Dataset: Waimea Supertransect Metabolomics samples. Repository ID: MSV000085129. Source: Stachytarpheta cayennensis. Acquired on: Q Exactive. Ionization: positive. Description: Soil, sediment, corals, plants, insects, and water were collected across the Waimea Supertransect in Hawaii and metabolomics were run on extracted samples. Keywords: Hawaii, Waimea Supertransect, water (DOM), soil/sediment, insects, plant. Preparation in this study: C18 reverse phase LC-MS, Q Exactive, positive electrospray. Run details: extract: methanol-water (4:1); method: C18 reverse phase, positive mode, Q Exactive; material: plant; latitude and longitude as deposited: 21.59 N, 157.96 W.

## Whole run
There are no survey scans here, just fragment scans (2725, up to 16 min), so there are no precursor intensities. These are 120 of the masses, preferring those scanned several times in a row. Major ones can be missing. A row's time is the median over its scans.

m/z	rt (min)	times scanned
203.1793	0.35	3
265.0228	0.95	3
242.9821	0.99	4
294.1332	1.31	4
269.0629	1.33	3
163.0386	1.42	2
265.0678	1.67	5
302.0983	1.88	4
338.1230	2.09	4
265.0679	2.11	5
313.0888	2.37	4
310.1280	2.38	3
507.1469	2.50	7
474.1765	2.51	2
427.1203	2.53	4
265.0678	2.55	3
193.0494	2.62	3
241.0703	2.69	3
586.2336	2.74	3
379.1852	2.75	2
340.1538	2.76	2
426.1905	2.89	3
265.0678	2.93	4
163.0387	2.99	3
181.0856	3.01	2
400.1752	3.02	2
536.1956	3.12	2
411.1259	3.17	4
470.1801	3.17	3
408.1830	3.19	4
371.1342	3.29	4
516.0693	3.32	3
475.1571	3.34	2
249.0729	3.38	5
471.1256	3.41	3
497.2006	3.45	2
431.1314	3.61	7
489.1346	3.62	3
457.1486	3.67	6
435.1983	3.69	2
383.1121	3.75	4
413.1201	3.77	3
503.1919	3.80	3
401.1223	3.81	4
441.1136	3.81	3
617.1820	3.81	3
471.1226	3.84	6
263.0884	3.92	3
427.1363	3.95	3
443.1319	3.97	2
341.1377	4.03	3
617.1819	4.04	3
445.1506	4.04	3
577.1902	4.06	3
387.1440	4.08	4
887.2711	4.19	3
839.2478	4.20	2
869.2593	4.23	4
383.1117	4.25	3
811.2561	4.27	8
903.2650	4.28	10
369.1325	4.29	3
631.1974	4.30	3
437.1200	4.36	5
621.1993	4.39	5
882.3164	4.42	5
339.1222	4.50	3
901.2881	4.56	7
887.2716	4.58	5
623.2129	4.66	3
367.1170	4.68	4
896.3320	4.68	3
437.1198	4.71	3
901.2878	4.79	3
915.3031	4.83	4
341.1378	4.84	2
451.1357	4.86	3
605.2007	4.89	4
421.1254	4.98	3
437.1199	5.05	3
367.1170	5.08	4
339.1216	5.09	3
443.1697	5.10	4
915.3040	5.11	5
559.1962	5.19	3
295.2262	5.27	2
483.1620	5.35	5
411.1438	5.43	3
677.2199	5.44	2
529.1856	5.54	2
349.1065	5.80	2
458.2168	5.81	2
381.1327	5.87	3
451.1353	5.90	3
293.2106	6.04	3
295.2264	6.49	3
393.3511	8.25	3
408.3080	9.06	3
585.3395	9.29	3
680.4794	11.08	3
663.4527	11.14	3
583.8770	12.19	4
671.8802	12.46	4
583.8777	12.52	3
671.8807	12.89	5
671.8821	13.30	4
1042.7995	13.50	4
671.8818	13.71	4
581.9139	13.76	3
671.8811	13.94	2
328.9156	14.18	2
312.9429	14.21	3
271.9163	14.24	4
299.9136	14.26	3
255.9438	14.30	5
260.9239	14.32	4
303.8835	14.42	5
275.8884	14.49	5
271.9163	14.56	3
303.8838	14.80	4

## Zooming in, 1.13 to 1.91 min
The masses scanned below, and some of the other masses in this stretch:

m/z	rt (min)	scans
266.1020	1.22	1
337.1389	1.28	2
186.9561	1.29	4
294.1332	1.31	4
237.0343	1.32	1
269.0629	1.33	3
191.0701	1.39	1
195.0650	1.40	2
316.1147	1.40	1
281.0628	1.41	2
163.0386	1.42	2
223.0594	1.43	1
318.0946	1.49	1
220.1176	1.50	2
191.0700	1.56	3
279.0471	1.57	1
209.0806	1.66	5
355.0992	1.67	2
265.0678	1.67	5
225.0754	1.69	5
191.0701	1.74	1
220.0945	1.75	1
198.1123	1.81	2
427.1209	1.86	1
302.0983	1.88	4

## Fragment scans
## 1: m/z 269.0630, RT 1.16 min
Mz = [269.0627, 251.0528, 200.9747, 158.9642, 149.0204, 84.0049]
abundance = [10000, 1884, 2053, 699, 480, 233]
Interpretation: Best ion formula, uncertain: C10H14NaO7+. A better scan would help confirm this.

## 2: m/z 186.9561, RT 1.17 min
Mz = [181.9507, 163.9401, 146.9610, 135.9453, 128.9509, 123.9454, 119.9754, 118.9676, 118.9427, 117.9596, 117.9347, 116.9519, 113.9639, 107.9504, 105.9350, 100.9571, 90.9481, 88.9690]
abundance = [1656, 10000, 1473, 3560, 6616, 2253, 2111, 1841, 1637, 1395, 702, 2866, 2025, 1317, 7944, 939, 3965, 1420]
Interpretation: Reads as inorganic or metal-containing ion. Estimated probability 0.80.

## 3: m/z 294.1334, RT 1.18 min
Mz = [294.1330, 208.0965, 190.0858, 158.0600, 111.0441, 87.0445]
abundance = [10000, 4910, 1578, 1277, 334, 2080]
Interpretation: Composition C15H20NO5+; not identified further. Estimated probability 0.98.
Fragment ions: m/z 87.0445 C4H7O2+; m/z 111.0441 C6H7O2+; m/z 158.0600 C10H8NO+; m/z 190.0858 C11H12NO2+; m/z 208.0965 C11H14NO3+; m/z 294.1330 C15H20NO5+ precursor

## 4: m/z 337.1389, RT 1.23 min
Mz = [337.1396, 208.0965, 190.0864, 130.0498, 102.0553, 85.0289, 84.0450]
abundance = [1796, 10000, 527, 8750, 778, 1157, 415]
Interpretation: Best ion formula, uncertain: C16H21N2O6+. Estimated probability 0.81. Class: Carboxylic acids and derivatives.
Fragment ions: m/z 84.0450 C4H6NO+; m/z 85.0289 C4H5O2+; m/z 102.0553 C4H8NO2+; m/z 130.0498 C5H8NO3+; m/z 190.0864 C11H12NO2+; m/z 208.0965 C11H14NO3+; m/z 337.1396 C16H21N2O6+ precursor

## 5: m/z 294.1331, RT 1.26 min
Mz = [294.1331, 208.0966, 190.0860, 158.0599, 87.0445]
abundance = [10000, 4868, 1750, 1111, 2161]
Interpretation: Composition C15H20NO5+; not identified further. Estimated probability 0.98.
Fragment ions: m/z 87.0445 C4H7O2+; m/z 158.0599 C10H8NO+; m/z 190.0860 C11H12NO2+; m/z 208.0966 C11H14NO3+; m/z 294.1331 C15H20NO5+ precursor

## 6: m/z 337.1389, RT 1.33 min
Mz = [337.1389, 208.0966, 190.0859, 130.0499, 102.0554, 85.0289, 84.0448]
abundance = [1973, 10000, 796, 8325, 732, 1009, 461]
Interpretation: Best ion formula, uncertain: C16H21N2O6+. Estimated probability 0.81. Class: Carboxylic acids and derivatives.
Fragment ions: m/z 84.0448 C4H6NO+; m/z 85.0289 C4H5O2+; m/z 102.0554 C4H8NO2+; m/z 130.0499 C5H8NO3+; m/z 190.0859 C11H12NO2+; m/z 208.0966 C11H14NO3+; m/z 337.1389 C16H21N2O6+ precursor

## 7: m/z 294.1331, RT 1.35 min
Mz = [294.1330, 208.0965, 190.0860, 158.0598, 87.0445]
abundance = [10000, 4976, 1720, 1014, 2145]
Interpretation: Composition C15H20NO5+; not identified further. Estimated probability 0.98.
Fragment ions: m/z 87.0445 C4H7O2+; m/z 158.0598 C10H8NO+; m/z 190.0860 C11H12NO2+; m/z 208.0965 C11H14NO3+; m/z 294.1330 C15H20NO5+ precursor

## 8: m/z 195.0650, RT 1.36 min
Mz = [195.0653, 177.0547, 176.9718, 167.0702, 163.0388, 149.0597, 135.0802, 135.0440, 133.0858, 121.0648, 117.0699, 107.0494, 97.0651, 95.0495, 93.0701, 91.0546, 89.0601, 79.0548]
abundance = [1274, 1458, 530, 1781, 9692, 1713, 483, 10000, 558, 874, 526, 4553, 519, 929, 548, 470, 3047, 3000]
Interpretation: Level 3: related to the [M+H-H2O]+ ion of Vanylglycol, COc1cc(C(O)CO)ccc1O, with +CO (+27.9949 Da). That gives C10H11O4+. The formula is firmer than the structure.
Fragment ions: m/z 79.0548 C6H7+; m/z 91.0546 C7H7+; m/z 95.0495 C6H7O+; m/z 107.0494 C7H7O+; m/z 121.0648 C8H9O+; m/z 135.0440 C8H7O2+; m/z 149.0597 C9H9O2+; m/z 163.0388 C9H7O3+; m/z 167.0702 C9H11O3+; m/z 177.0547 C10H9O3+; m/z 195.0653 C10H11O4+ precursor

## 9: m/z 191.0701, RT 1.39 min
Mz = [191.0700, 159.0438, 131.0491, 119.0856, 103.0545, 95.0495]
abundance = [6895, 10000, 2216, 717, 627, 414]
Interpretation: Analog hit: Sinapyl alcohol | COc1cc(C=CCO)cc(OC)c1O | [M+H-H2O]+ | delta -2.0157 | -H2. Ion formula C11H11O3+. The link is tentative.
Fragment ions: m/z 95.0495 C6H7O+; m/z 103.0545 C8H7+; m/z 119.0856 C9H11+; m/z 131.0491 C9H7O+; m/z 159.0438 C10H7O2+; m/z 191.0700 C11H11O3+ precursor

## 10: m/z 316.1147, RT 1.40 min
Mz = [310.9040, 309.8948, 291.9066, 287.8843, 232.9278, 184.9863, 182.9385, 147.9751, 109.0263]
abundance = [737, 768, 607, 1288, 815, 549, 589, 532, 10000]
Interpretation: Composition C15H19NNaO5+; not identified further. This ion alone may not settle the call. Estimated probability 0.96.
Fragment ions: m/z 109.0263 C4H6NaO2+

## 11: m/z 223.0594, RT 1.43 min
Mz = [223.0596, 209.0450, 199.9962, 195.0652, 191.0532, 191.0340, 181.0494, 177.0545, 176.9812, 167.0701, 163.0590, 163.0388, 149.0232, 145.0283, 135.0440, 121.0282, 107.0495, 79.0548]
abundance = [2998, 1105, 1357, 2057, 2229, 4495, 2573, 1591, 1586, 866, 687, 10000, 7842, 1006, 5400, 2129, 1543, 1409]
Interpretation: Composition C11H11O5+; not identified further. Estimated probability 0.96.
Fragment ions: m/z 79.0548 C6H7+; m/z 107.0495 C7H7O+; m/z 121.0282 C7H5O2+; m/z 135.0440 C8H7O2+; m/z 145.0283 C9H5O2+; m/z 149.0232 C8H5O3+; m/z 163.0388 C9H7O3+; m/z 167.0701 C9H11O3+; m/z 177.0545 C10H9O3+; m/z 181.0494 C9H9O4+; m/z 191.0340 C10H7O4+; m/z 195.0652 C10H11O4+; m/z 209.0450 C10H9O5+; m/z 223.0596 C11H11O5+ precursor
Structure candidates, most likely first: COC(=O)C1=COC(=O)C2C(C=O)=CCC12 as [M+H]+ 6%; COC(=O)C1=COC(O)C2C(CO)=CC(=O)C12 as [M+H-H2O]+ 4%; none of these 90%

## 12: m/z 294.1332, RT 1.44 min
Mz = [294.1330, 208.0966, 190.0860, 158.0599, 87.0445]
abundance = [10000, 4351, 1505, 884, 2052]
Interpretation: Composition C15H20NO5+; not identified further. Estimated probability 0.98.
Fragment ions: m/z 87.0445 C4H7O2+; m/z 158.0599 C10H8NO+; m/z 190.0860 C11H12NO2+; m/z 208.0966 C11H14NO3+; m/z 294.1330 C15H20NO5+ precursor

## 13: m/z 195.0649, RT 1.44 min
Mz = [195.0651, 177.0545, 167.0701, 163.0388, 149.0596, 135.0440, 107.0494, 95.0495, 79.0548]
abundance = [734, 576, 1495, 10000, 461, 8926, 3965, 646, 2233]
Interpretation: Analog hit: Vanylglycol | COc1cc(C(O)CO)ccc1O | [M+H-H2O]+ | delta +27.9949 | +CO. That gives C10H11O4+. The formula is firmer than the structure.
Fragment ions: m/z 79.0548 C6H7+; m/z 95.0495 C6H7O+; m/z 107.0494 C7H7O+; m/z 135.0440 C8H7O2+; m/z 149.0596 C9H9O2+; m/z 163.0388 C9H7O3+; m/z 167.0701 C9H11O3+; m/z 177.0545 C10H9O3+; m/z 195.0651 C10H11O4+ precursor

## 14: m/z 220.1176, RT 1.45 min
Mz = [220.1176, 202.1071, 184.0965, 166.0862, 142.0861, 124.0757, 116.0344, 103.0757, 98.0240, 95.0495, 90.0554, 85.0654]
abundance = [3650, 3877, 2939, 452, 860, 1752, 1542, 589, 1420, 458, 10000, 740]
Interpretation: Level 2: pantothenic acid | C9H17NO5 | [M+H]+ | CC(C)(CO)C(O)C(=O)NCCC(=O)O.
Fragment ions: m/z 85.0654 C5H9O+; m/z 90.0554 C3H8NO2+; m/z 95.0495 C6H7O+; m/z 98.0240 C4H4NO2+; m/z 103.0757 C5H11O2+; m/z 116.0344 C4H6NO3+; m/z 124.0757 C7H10NO+; m/z 142.0861 C7H12NO2+; m/z 166.0862 C9H12NO2+; m/z 184.0965 C9H14NO3+; m/z 202.1071 C9H16NO4+; m/z 220.1176 C9H18NO5+ precursor

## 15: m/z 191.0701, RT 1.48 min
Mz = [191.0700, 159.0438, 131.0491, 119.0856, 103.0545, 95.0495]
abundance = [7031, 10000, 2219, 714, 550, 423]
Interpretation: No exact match. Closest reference: Sinapyl alcohol, COc1cc(C=CCO)cc(OC)c1O ([M+H-H2O]+ 193.0859), shifted by -2.0157 (-H2). Ion formula C11H11O3+. The link is tentative.
Fragment ions: m/z 95.0495 C6H7O+; m/z 103.0545 C8H7+; m/z 119.0856 C9H11+; m/z 131.0491 C9H7O+; m/z 159.0438 C10H7O2+; m/z 191.0700 C11H11O3+ precursor

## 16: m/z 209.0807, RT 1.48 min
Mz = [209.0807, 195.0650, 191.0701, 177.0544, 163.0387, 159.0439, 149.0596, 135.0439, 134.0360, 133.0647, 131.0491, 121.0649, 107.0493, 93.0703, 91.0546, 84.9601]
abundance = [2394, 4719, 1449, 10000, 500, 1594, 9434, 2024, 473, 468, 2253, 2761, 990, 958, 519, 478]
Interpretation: Composition C11H13O4+; not identified further. Estimated probability 1.00.
Fragment ions: m/z 91.0546 C7H7+; m/z 93.0703 C7H9+; m/z 107.0493 C7H7O+; m/z 121.0649 C8H9O+; m/z 131.0491 C9H7O+; m/z 133.0647 C9H9O+; m/z 135.0439 C8H7O2+; m/z 149.0596 C9H9O2+; m/z 159.0439 C10H7O2+; m/z 163.0387 C9H7O3+; m/z 177.0544 C10H9O3+; m/z 191.0701 C11H11O3+; m/z 195.0650 C10H11O4+; m/z 209.0807 C11H13O4+ precursor

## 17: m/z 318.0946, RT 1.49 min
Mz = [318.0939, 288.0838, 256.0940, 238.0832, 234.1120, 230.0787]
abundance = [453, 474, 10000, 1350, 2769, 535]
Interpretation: Composition C14H17NNaO6+; not identified further. This ion alone may not settle the call. Estimated probability 0.97.
Fragment ions: m/z 230.0787 C11H13NNaO3+; m/z 234.1120 C13H16NO3+; m/z 238.0832 C13H13NNaO2+; m/z 256.0940 C13H15NNaO3+; m/z 288.0838 C13H15NNaO5+; m/z 318.0939 C14H17NNaO6+ precursor

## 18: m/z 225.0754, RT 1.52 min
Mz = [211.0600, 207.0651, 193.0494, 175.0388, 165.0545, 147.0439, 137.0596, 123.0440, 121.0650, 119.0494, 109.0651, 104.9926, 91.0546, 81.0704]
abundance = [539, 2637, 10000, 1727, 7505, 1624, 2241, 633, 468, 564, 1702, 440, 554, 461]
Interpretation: C11H13O5+; most likely C11H12O5 as [M+H]+. No structure assigned. Estimated probability 0.86.
Fragment ions: m/z 81.0704 C6H9+; m/z 91.0546 C7H7+; m/z 109.0651 C7H9O+; m/z 119.0494 C8H7O+; m/z 121.0650 C8H9O+; m/z 123.0440 C7H7O2+; m/z 137.0596 C8H9O2+; m/z 147.0439 C9H7O2+; m/z 165.0545 C9H9O3+; m/z 175.0388 C10H7O3+; m/z 193.0494 C10H9O4+; m/z 207.0651 C11H11O4+; m/z 211.0600 C10H11O5+
Structure candidates for C11H12O5 [M+H]+, most likely first: COC1OC(=O)c2c(O)c(C)c(O)c(C)c21 (in silico) 7%; COC(=O)C1=COC2OCC34OC3CC1C24 6%; COC(=O)c1c(C)cc(=O)c(O)c(O)c1C 4%; none of these 83%

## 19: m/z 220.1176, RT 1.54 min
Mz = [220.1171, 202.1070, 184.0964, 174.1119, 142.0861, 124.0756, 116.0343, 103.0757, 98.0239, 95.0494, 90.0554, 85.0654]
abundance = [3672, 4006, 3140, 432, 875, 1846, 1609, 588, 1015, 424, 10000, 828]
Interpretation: C9H17NO5, seen as [M+H]+. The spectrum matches pantothenic acid, CC(C)(CO)C(O)C(=O)NCCC(=O)O (MSI level 2). A positional isomer or stereoisomer could give the same spectrum. Belongs to Organic oxygen compounds > Organooxygen compounds.
Fragment ions: m/z 85.0654 C5H9O+; m/z 90.0554 C3H8NO2+; m/z 95.0494 C6H7O+; m/z 98.0239 C4H4NO2+; m/z 103.0757 C5H11O2+; m/z 116.0343 C4H6NO3+; m/z 124.0756 C7H10NO+; m/z 142.0861 C7H12NO2+; m/z 174.1119 C8H16NO3+; m/z 184.0964 C9H14NO3+; m/z 202.1070 C9H16NO4+; m/z 220.1171 C9H18NO5+ precursor

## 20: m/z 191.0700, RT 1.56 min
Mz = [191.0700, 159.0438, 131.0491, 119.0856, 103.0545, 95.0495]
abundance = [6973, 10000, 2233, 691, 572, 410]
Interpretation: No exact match. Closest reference: Sinapyl alcohol, COc1cc(C=CCO)cc(OC)c1O ([M+H-H2O]+ 193.0859), shifted by -2.0157 (-H2). That gives C11H11O3+. The formula is firmer than the structure.
Fragment ions: m/z 95.0495 C6H7O+; m/z 103.0545 C8H7+; m/z 119.0856 C9H11+; m/z 131.0491 C9H7O+; m/z 159.0438 C10H7O2+; m/z 191.0700 C11H11O3+ precursor

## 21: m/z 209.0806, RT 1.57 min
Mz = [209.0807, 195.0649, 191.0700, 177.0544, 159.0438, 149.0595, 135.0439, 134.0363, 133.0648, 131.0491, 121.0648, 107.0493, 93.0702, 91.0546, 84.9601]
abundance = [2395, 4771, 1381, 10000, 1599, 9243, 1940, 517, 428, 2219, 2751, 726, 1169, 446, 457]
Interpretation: Composition C11H13O4+; not identified further. Estimated probability 1.00.
Fragment ions: m/z 91.0546 C7H7+; m/z 93.0702 C7H9+; m/z 107.0493 C7H7O+; m/z 121.0648 C8H9O+; m/z 131.0491 C9H7O+; m/z 133.0648 C9H9O+; m/z 135.0439 C8H7O2+; m/z 149.0595 C9H9O2+; m/z 159.0438 C10H7O2+; m/z 177.0544 C10H9O3+; m/z 191.0700 C11H11O3+; m/z 195.0649 C10H11O4+; m/z 209.0807 C11H13O4+ precursor

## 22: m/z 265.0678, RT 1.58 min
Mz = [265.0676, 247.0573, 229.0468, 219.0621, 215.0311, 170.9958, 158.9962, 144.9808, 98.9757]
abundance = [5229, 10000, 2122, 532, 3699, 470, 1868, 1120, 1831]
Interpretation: C11H14NaO6+; most likely C11H14O6 as [M+Na]+. No structure assigned. Estimated probability 0.95.
Fragment ions: m/z 219.0621 C10H12NaO4+; m/z 247.0573 C11H12NaO5+; m/z 265.0676 C11H14NaO6+ precursor
Structure candidates for C11H14O6 [M+Na]+, most likely first: COC(=O)C1=COC(O)C2C(C)=CC(O)C12O 11%; COC(=O)C1=COC(O)C2C1C=CC2(O)CO 6%; COC(=O)C1=COC(O)=C2C(C)(O)CCC12O 4%; COC(=O)C1=COC(O)C2C(CO)=CCC12O (in silico) 4%; none of these 75%

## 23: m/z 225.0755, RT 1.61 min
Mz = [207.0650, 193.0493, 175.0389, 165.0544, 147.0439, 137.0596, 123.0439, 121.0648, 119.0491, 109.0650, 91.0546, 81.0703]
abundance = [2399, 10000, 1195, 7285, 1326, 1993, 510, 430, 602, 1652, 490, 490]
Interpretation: C11H13O5+; most likely C11H12O5 as [M+H]+. No structure assigned. Estimated probability 0.86.
Fragment ions: m/z 81.0703 C6H9+; m/z 91.0546 C7H7+; m/z 109.0650 C7H9O+; m/z 119.0491 C8H7O+; m/z 121.0648 C8H9O+; m/z 123.0439 C7H7O2+; m/z 137.0596 C8H9O2+; m/z 147.0439 C9H7O2+; m/z 165.0544 C9H9O3+; m/z 175.0389 C10H7O3+; m/z 193.0493 C10H9O4+; m/z 207.0650 C11H11O4+
Structure candidates for C11H12O5 [M+H]+, most likely first: COC1OC(=O)c2c(O)c(C)c(O)c(C)c21 (in silico) 7%; COC(=O)C1=COC2OCC34OC3CC1C24 6%; COC(=O)c1c(C)cc(=O)c(O)c(O)c1C 4%; none of these 83%

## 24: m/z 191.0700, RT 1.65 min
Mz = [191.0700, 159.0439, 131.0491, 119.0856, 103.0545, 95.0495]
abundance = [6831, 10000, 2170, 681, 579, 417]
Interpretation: Level 3: related to the [M+H-H2O]+ ion of Sinapyl alcohol, COc1cc(C=CCO)cc(OC)c1O, with -H2 (-2.0157 Da). That gives C11H11O3+. The scaffold is a hypothesis.
Fragment ions: m/z 95.0495 C6H7O+; m/z 103.0545 C8H7+; m/z 119.0856 C9H11+; m/z 131.0491 C9H7O+; m/z 159.0439 C10H7O2+; m/z 191.0700 C11H11O3+ precursor

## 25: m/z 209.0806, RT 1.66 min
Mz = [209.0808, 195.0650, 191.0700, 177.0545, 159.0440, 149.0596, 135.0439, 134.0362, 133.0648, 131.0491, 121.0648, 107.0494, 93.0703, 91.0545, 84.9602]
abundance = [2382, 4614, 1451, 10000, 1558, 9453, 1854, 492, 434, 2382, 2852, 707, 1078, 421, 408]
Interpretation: Composition C11H13O4+; not identified further. Estimated probability 1.00.
Fragment ions: m/z 91.0545 C7H7+; m/z 93.0703 C7H9+; m/z 107.0494 C7H7O+; m/z 121.0648 C8H9O+; m/z 131.0491 C9H7O+; m/z 133.0648 C9H9O+; m/z 135.0439 C8H7O2+; m/z 149.0596 C9H9O2+; m/z 159.0440 C10H7O2+; m/z 177.0545 C10H9O3+; m/z 191.0700 C11H11O3+; m/z 195.0650 C10H11O4+; m/z 209.0808 C11H13O4+ precursor

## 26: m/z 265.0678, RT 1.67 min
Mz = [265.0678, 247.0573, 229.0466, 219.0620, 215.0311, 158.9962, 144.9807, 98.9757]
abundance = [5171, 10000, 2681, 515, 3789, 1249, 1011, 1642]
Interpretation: C11H14NaO6+; most likely C11H14O6 as [M+Na]+. No structure assigned. Estimated probability 0.95.
Fragment ions: m/z 219.0620 C10H12NaO4+; m/z 247.0573 C11H12NaO5+; m/z 265.0678 C11H14NaO6+ precursor
Structure candidates for C11H14O6 [M+Na]+, most likely first: COC(=O)C1=COC(O)C2C(C)=CC(O)C12O 11%; COC(=O)C1=COC(O)C2C1C=CC2(O)CO 6%; COC(=O)C1=COC(O)=C2C(C)(O)CCC12O 4%; COC(=O)C1=COC(O)C2C(CO)=CCC12O (in silico) 4%; none of these 75%

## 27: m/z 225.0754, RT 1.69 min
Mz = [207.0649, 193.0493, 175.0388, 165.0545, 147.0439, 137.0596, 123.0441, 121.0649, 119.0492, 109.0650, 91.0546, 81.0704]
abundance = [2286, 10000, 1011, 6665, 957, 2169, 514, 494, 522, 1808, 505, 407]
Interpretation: C11H13O5+; most likely C11H12O5 as [M+H]+. No structure assigned. Estimated probability 0.86.
Fragment ions: m/z 81.0704 C6H9+; m/z 91.0546 C7H7+; m/z 109.0650 C7H9O+; m/z 119.0492 C8H7O+; m/z 121.0649 C8H9O+; m/z 123.0441 C7H7O2+; m/z 137.0596 C8H9O2+; m/z 147.0439 C9H7O2+; m/z 165.0545 C9H9O3+; m/z 175.0388 C10H7O3+; m/z 193.0493 C10H9O4+; m/z 207.0649 C11H11O4+
Structure candidates for C11H12O5 [M+H]+, most likely first: COC1OC(=O)c2c(O)c(C)c(O)c(C)c21 (in silico) 7%; COC(=O)C1=COC2OCC34OC3CC1C24 6%; COC(=O)c1c(C)cc(=O)c(O)c(O)c1C 4%; none of these 83%

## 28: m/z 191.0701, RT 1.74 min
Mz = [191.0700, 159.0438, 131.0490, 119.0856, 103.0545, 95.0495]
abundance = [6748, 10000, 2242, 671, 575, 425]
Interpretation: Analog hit: Sinapyl alcohol | COc1cc(C=CCO)cc(OC)c1O | [M+H-H2O]+ | delta -2.0157 | -H2. Ion formula C11H11O3+. The link is tentative.
Fragment ions: m/z 95.0495 C6H7O+; m/z 103.0545 C8H7+; m/z 119.0856 C9H11+; m/z 131.0490 C9H7O+; m/z 159.0438 C10H7O2+; m/z 191.0700 C11H11O3+ precursor

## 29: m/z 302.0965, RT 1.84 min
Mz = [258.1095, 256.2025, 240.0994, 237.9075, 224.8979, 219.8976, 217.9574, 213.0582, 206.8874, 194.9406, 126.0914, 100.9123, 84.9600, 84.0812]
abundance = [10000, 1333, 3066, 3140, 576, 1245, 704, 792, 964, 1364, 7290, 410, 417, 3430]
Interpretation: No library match. No confident formula. Small ions: 84.0812 C5H10N+. Possible markers: 84.0812 (lysine or pipecolate immonium).

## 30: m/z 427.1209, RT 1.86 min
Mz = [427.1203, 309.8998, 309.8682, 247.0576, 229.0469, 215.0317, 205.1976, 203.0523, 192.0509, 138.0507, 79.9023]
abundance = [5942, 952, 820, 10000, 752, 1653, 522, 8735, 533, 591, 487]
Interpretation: C17H24NaO11+; most likely C17H24O11 as [M+Na]+. No structure assigned. Estimated probability 0.98. Class: Prenol lipids.
Fragment ions: m/z 203.0523 C6H12NaO6+; m/z 215.0317 C10H8NaO4+; m/z 229.0469 C11H10NaO4+; m/z 247.0576 C11H12NaO5+; m/z 427.1203 C17H24NaO11+ precursor
Structure candidates for C17H24O11 [M+Na]+, most likely first: Theviridoside, COC(=O)C1=COC(OC2OC(CO)C(O)C(O)C2O)C2C(CO)=CCC12O 10%; COC(=O)C1=COC(OC2OC(CO)C(O)C(O)C2O)C2C(C)(O)C=CC12O (in silico) 3%; none of these 87%

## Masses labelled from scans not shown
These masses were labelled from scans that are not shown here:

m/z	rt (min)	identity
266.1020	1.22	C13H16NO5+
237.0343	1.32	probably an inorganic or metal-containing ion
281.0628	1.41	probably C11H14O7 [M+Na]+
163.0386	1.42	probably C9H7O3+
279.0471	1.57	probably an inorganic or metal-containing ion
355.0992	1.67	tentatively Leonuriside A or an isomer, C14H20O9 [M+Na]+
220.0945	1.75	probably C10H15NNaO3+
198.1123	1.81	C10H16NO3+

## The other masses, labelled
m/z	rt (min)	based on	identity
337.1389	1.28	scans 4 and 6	tentatively C16H21N2O6+
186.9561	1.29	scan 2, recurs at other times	probably an inorganic or metal-containing ion (perhaps background, or a peak's tail)
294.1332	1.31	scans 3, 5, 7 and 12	C15H20NO5+
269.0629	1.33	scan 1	tentatively C10H14NaO7+
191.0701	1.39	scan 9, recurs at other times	C11H11O3+ (perhaps background, or a peak's tail)
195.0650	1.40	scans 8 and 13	C10H11O4+
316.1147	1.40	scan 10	probably C15H19NNaO5+
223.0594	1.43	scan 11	C11H11O5+
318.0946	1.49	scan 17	probably C14H17NNaO6+
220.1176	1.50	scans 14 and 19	putatively pantothenic acid, C9H17NO5 [M+H]+
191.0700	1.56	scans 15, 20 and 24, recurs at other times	C11H11O3+ (perhaps background, or a peak's tail)
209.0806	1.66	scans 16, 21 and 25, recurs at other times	C11H13O4+ (perhaps background, or a peak's tail)
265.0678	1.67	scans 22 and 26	probably C11H14O6 [M+Na]+
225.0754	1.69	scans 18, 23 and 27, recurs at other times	probably C11H12O5 [M+H]+ (perhaps background, or a peak's tail)
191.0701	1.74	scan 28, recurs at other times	C11H11O3+ (perhaps background, or a peak's tail)
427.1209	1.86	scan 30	probably C17H24O11 [M+Na]+
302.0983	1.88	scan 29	unknown